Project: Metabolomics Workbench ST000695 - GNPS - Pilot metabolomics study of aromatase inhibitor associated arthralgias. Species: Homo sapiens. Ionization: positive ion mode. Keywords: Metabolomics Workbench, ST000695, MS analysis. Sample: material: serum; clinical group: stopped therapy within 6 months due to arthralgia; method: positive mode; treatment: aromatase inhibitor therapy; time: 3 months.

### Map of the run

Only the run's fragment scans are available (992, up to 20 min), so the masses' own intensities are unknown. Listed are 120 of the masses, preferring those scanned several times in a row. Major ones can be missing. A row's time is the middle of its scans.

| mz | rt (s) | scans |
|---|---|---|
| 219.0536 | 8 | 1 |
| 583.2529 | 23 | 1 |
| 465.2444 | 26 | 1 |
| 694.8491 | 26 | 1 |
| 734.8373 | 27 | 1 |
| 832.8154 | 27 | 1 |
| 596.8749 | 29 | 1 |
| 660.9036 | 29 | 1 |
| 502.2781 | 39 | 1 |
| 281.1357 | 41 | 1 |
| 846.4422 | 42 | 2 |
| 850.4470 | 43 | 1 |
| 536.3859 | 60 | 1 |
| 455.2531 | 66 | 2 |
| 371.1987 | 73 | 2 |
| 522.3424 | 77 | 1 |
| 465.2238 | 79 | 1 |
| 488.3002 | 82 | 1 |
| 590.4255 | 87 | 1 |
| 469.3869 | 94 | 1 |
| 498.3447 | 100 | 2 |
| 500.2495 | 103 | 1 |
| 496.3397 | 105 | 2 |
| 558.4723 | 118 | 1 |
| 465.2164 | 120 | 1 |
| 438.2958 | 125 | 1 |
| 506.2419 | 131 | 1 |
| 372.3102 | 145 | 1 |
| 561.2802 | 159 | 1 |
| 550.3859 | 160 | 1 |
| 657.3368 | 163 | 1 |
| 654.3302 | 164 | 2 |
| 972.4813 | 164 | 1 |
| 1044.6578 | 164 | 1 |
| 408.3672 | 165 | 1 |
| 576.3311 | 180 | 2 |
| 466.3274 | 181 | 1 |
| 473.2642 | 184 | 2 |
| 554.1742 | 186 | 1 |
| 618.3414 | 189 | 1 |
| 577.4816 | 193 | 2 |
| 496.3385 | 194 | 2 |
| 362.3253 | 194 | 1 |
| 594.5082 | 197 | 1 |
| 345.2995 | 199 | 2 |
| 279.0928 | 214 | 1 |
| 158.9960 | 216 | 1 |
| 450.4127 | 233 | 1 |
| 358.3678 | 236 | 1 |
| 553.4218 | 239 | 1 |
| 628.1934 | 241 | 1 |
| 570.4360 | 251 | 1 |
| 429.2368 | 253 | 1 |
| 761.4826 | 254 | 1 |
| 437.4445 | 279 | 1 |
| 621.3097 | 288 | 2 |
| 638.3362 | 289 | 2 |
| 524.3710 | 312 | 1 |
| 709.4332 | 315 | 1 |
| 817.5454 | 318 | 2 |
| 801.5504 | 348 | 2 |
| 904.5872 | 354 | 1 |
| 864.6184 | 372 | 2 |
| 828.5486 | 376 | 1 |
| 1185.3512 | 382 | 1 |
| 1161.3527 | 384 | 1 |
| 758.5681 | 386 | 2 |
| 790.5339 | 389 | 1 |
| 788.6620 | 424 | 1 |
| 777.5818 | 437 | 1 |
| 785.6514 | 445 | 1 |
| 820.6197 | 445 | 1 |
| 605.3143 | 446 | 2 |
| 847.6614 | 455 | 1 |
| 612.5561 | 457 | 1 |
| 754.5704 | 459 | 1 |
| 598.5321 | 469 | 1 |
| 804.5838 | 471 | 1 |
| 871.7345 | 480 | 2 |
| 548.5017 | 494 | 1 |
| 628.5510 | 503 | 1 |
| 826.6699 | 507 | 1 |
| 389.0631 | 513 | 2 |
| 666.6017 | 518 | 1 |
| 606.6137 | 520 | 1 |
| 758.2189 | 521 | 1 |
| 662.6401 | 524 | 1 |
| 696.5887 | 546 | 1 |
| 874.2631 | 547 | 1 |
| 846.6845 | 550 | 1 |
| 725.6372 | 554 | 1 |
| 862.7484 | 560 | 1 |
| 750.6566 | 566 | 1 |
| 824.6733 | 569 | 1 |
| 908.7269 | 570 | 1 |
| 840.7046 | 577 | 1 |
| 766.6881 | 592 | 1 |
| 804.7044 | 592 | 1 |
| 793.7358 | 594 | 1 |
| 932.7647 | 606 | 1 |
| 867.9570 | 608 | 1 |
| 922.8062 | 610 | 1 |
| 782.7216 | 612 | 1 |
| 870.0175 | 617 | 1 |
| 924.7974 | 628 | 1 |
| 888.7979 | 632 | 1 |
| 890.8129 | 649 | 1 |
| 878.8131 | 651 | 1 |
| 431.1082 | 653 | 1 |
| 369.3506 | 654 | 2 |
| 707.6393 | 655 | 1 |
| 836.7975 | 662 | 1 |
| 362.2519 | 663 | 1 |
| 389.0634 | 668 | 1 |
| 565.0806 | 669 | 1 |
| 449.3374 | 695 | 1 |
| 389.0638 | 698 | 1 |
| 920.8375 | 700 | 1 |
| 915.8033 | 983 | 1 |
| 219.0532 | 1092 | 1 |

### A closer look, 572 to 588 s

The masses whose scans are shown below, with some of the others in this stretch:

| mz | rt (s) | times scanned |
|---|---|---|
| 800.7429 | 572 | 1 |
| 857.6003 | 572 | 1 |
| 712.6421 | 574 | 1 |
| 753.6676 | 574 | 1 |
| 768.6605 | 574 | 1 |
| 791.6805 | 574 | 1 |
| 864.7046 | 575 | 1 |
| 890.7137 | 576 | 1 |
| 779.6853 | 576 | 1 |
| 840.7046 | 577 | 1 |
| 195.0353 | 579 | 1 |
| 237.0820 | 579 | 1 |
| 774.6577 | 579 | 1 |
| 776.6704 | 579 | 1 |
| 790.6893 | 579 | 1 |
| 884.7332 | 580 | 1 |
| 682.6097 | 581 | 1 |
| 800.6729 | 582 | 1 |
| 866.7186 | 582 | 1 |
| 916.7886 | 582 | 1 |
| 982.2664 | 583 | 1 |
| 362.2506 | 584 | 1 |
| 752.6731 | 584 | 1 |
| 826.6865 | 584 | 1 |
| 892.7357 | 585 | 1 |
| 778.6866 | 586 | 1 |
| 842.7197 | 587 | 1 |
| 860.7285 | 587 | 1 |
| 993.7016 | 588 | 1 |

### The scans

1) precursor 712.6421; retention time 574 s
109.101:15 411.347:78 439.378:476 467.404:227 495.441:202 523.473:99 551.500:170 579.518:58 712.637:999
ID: Lipid: TG 40:0 (C43H82O6, [M+NH4]+).
Peaks: 411.347 = C25H47O4+; 439.378 = C27H51O4+; 495.441 = C31H59O4+; 523.473 = C33H63O4+; 551.500 = C35H67O4+; 712.637 = C43H86NO6+ (precursor)

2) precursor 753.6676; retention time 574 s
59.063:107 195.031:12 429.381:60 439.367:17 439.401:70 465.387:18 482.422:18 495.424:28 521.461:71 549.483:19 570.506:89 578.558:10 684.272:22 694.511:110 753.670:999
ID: Ion formula C45H89N2O6+; adduct and structure open. Another ion of the same compound would help confirm this.

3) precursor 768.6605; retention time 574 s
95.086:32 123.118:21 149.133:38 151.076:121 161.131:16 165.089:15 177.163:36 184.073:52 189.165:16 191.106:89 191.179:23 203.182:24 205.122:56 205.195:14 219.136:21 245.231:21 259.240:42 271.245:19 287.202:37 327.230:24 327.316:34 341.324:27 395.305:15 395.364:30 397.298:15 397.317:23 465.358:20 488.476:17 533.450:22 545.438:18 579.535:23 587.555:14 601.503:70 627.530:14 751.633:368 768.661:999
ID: Ion C53H86NO2+, likely [M+NH4]+ of C53H82O2; structure open. Class: Prenol lipids.
Peaks: 95.086 = C7H11+; 149.133 = C11H17+; 151.076 = C9H11O2+; 161.131 = C12H17+; 177.163 = C13H21+; 189.165 = C14H21+; 191.106 = C12H15O2+; 191.179 = C14H23+; 205.122 = C13H17O2+; 219.136 = C14H19O2+; 259.240 = C19H31+; 287.202 = C19H27O2+; 327.230 = C22H31O2+; 395.364 = C29H47+; 545.438 = C38H57O2+; 751.633 = C53H83O2+ loss of NH3; 768.661 = C53H86NO2+ (precursor)

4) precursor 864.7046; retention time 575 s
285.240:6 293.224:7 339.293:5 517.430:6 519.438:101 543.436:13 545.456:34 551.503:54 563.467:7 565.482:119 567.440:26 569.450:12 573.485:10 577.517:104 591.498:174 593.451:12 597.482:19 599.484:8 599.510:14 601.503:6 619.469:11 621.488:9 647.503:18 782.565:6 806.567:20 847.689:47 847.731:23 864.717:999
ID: Lipid: TG 52:8 (C55H90O6, [M+NH4]+).
Peaks: 293.224 = C22H29+; 519.438 = C33H59O4+; 545.456 = C35H61O4+; 551.503 = C35H67O4+; 565.482 = C35H65O5+; 567.440 = C37H59O4+; 573.485 = C37H65O4+; 577.517 = C37H69O4+; 591.498 = C37H67O5+; 593.451 = C39H61O4+; 619.469 = C41H63O4+; 621.488 = C41H65O4+; 647.503 = C43H67O4+; 864.717 = C55H94NO6+ (precursor)

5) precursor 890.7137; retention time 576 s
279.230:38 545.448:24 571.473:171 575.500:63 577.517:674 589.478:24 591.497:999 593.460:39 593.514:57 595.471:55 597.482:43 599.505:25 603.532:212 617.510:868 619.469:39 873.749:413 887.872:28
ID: Ion formula probably C57H96NO6+.
Peaks: 571.473 = C37H63O4+; 575.500 = C37H67O4+; 577.517 = C37H69O4+; 591.497 = C37H67O5+; 593.514 = C37H69O5+; 595.471 = C39H63O4+; 603.532 = C39H71O4+; 617.510 = C39H69O5+

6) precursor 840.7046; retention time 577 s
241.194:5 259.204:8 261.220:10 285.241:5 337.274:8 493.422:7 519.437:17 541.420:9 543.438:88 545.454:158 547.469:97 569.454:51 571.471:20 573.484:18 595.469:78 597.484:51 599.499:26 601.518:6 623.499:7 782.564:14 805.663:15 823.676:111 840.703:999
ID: Level 3: TG 50:6 | C53H90O6 | [M+NH4]+. Sum composition; the individual chains are not resolved.
Peaks: 259.204 = C18H27O+; 261.220 = C18H29O+; 337.274 = C21H37O3+; 493.422 = C31H57O4+; 519.437 = C33H59O4+; 543.438 = C35H59O4+; 545.454 = C35H61O4+; 547.469 = C35H63O4+; 569.454 = C37H61O4+; 571.471 = C37H63O4+; 573.484 = C37H65O4+; 595.469 = C39H63O4+; 597.484 = C39H65O4+; 599.499 = C39H67O4+; 623.499 = C41H67O4+; 823.676 = C53H91O6+ loss of NH3; 840.703 = C53H94NO6+ (precursor)

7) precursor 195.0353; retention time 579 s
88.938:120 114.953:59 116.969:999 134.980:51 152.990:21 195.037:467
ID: Likely inorganic or metal-containing ion.

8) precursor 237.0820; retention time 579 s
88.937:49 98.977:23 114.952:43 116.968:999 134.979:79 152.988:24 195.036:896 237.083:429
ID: Likely inorganic or metal-containing ion.

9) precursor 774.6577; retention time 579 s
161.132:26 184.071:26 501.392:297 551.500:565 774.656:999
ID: Ion C48H88NO6+, likely [M+NH4]+ of C48H84O6; structure open. Class: Glycerolipids.
Peaks: 161.132 = C12H17+; 501.392 = C32H53O4+; 551.500 = C35H67O4+; 774.656 = C48H88NO6+ (precursor)

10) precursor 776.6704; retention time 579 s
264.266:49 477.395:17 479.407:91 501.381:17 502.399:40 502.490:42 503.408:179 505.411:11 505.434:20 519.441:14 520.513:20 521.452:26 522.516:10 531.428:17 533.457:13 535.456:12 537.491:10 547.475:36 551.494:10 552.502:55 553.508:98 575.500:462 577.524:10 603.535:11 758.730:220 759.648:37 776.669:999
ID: Ion formula C48H90NO6+; adduct and structure open. Class: Glycerolipids.
Peaks: 479.407 = C30H55O4+; 503.408 = C32H55O4+; 547.475 = C35H63O4+; 552.502 = C34H66NO4+; 575.500 = C37H67O4+; 759.648 = C48H87O6+ loss of NH3; 776.669 = C48H90NO6+ (precursor)

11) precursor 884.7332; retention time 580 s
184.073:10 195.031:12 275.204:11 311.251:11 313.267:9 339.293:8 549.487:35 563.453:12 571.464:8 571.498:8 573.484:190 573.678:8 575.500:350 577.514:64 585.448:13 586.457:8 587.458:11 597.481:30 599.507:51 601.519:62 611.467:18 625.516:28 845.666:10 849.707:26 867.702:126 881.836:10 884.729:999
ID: Ion formula probably C55H98NO7+.
Peaks: 549.487 = C35H65O4+; 573.484 = C37H65O4+; 575.500 = C37H67O4+; 599.507 = C39H67O4+; 601.519 = C39H69O4+; 611.467 = C39H63O5+; 625.516 = C41H69O4+; 867.702 = C55H95O7+ loss of NH3; 884.729 = C55H98NO7+ (precursor)

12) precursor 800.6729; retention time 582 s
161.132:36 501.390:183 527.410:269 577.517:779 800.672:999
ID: Ion formula C48H91NNaO6+; adduct and structure open. Another ion of the same compound would help confirm this.
Peaks: 161.132 = C12H17+; 501.390 = C30H54NaO4+; 527.410 = C32H56NaO4+; 800.672 = C48H91NNaO6+ (precursor)

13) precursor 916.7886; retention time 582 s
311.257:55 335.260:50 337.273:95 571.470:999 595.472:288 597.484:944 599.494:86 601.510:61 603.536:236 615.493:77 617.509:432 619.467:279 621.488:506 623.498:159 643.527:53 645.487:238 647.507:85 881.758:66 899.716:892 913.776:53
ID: Ion formula C57H106NO7+; adduct and structure open. This scan alone may not settle the call.

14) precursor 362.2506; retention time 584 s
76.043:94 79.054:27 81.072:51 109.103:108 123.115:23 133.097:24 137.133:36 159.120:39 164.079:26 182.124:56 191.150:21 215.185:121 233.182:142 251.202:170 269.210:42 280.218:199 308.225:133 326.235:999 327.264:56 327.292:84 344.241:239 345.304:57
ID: Ion C18H36NO6+, likely [M+H]+ of C18H35NO6; structure open. This scan alone may not settle the call.
Peaks: 251.202 = C16H27O2+; 269.210 = C16H29O3+ loss of C2H7NO3; 326.235 = C18H32NO4+ loss of 2 H2O; 344.241 = C18H34NO5+ loss of H2O
Chance of each structure for C18H35NO6 [M+H]+: O=C(O)CNC(=O)CCCCCCCC(O)C(O)CCCCCCO (in silico) (0.14); not listed (0.86)

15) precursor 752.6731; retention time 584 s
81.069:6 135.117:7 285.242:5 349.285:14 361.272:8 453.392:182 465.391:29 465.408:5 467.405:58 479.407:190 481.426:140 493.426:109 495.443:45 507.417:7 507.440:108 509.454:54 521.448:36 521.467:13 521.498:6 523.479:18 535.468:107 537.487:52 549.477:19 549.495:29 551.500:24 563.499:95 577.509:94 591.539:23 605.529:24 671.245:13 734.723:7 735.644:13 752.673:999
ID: Ion formula C46H90NO6+; adduct and structure open. Class: Glycerolipids.
Peaks: 361.272 = C23H37O3+; 453.392 = C28H53O4+; 465.391 = C29H53O4+; 479.407 = C30H55O4+; 481.426 = C30H57O4+; 493.426 = C31H57O4+; 495.443 = C31H59O4+; 507.440 = C32H59O4+; 509.454 = C32H61O4+; 535.468 = C34H63O4+; 537.487 = C34H65O4+; 551.500 = C35H67O4+; 563.499 = C36H67O4+; 591.539 = C38H71O4+; 735.644 = C46H87O6+ loss of NH3; 752.673 = C46H90NO6+ (precursor)

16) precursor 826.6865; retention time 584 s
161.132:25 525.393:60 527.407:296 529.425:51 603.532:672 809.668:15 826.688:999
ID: Ion formula probably C52H92NO6+.
Peaks: 525.393 = C34H53O4+; 527.407 = C34H55O4+; 529.425 = C34H57O4+; 603.532 = C39H71O4+; 826.688 = C52H92NO6+ (precursor)

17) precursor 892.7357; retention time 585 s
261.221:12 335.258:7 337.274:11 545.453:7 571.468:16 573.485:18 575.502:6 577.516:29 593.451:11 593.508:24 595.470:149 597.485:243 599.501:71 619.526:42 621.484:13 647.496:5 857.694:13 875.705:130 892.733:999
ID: Ion formula C57H98NO6+; adduct and structure open. Class: Glycerolipids.
Peaks: 261.221 = C18H29O+; 337.274 = C21H37O3+; 571.468 = C37H63O4+; 573.485 = C37H65O4+; 577.516 = C37H69O4+; 595.470 = C39H63O4+; 597.485 = C39H65O4+; 599.501 = C39H67O4+; 619.526 = C39H71O5+; 621.484 = C41H65O4+; 892.733 = C57H98NO6+ (precursor)

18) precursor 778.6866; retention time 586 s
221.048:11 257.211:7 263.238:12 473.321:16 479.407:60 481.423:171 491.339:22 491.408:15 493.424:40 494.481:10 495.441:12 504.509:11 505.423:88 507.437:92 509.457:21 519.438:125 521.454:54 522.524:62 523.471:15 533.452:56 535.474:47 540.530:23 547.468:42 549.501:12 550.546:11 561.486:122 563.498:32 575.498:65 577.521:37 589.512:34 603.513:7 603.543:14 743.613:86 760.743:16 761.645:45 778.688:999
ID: Ion formula C48H92NO6+; adduct and structure open. Class: Glycerolipids.
Peaks: 263.238 = C18H31O+; 479.407 = C30H55O4+; 481.423 = C30H57O4+; 491.408 = C31H55O4+; 493.424 = C31H57O4+; 495.441 = C31H59O4+; 505.423 = C32H57O4+; 507.437 = C32H59O4+; 509.457 = C32H61O4+; 519.438 = C33H59O4+; 521.454 = C33H61O4+; 522.524 = C34H68NO2+; 523.471 = C33H63O4+; 533.452 = C34H61O4+; 535.474 = C34H63O4+; 547.468 = C35H63O4+; 561.486 = C36H65O4+; 577.521 = C37H69O4+; 778.688 = C48H92NO6+ (precursor)

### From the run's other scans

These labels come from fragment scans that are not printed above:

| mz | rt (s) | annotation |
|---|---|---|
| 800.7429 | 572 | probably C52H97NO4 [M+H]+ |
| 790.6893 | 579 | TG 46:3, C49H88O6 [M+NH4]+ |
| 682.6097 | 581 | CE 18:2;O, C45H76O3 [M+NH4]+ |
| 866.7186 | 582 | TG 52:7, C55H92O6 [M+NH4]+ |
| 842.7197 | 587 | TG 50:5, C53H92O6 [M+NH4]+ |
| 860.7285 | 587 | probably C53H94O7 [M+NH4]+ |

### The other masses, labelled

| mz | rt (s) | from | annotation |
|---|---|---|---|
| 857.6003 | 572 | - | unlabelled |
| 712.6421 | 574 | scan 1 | TG 40:0, C43H82O6 [M+NH4]+ |
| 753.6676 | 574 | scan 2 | probably C45H89N2O6+ |
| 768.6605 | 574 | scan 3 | probably C53H82O2 [M+NH4]+ |
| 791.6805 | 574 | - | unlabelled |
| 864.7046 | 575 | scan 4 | TG 52:8, C55H90O6 [M+NH4]+ |
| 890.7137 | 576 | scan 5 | tentatively C57H96NO6+ |
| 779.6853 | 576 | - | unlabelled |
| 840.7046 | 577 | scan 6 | TG 50:6, C53H90O6 [M+NH4]+ |
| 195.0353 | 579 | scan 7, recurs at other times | probably an inorganic or metal-containing ion (perhaps background, or a peak's tail) |
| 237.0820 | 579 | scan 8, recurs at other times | probably an inorganic or metal-containing ion (perhaps background, or a peak's tail) |
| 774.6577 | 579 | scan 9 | probably C48H84O6 [M+NH4]+ |
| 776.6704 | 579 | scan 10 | C48H90NO6+ |
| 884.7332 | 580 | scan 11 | tentatively C55H98NO7+ |
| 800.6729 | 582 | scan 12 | probably C48H91NNaO6+ |
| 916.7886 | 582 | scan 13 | probably C57H106NO7+ |
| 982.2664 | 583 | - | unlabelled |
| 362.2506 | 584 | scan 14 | probably C18H35NO6 [M+H]+ |
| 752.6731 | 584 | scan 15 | C46H90NO6+ |
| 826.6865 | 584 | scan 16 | tentatively C52H92NO6+ |
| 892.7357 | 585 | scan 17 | C57H98NO6+ |
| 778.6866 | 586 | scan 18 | C48H92NO6+ |
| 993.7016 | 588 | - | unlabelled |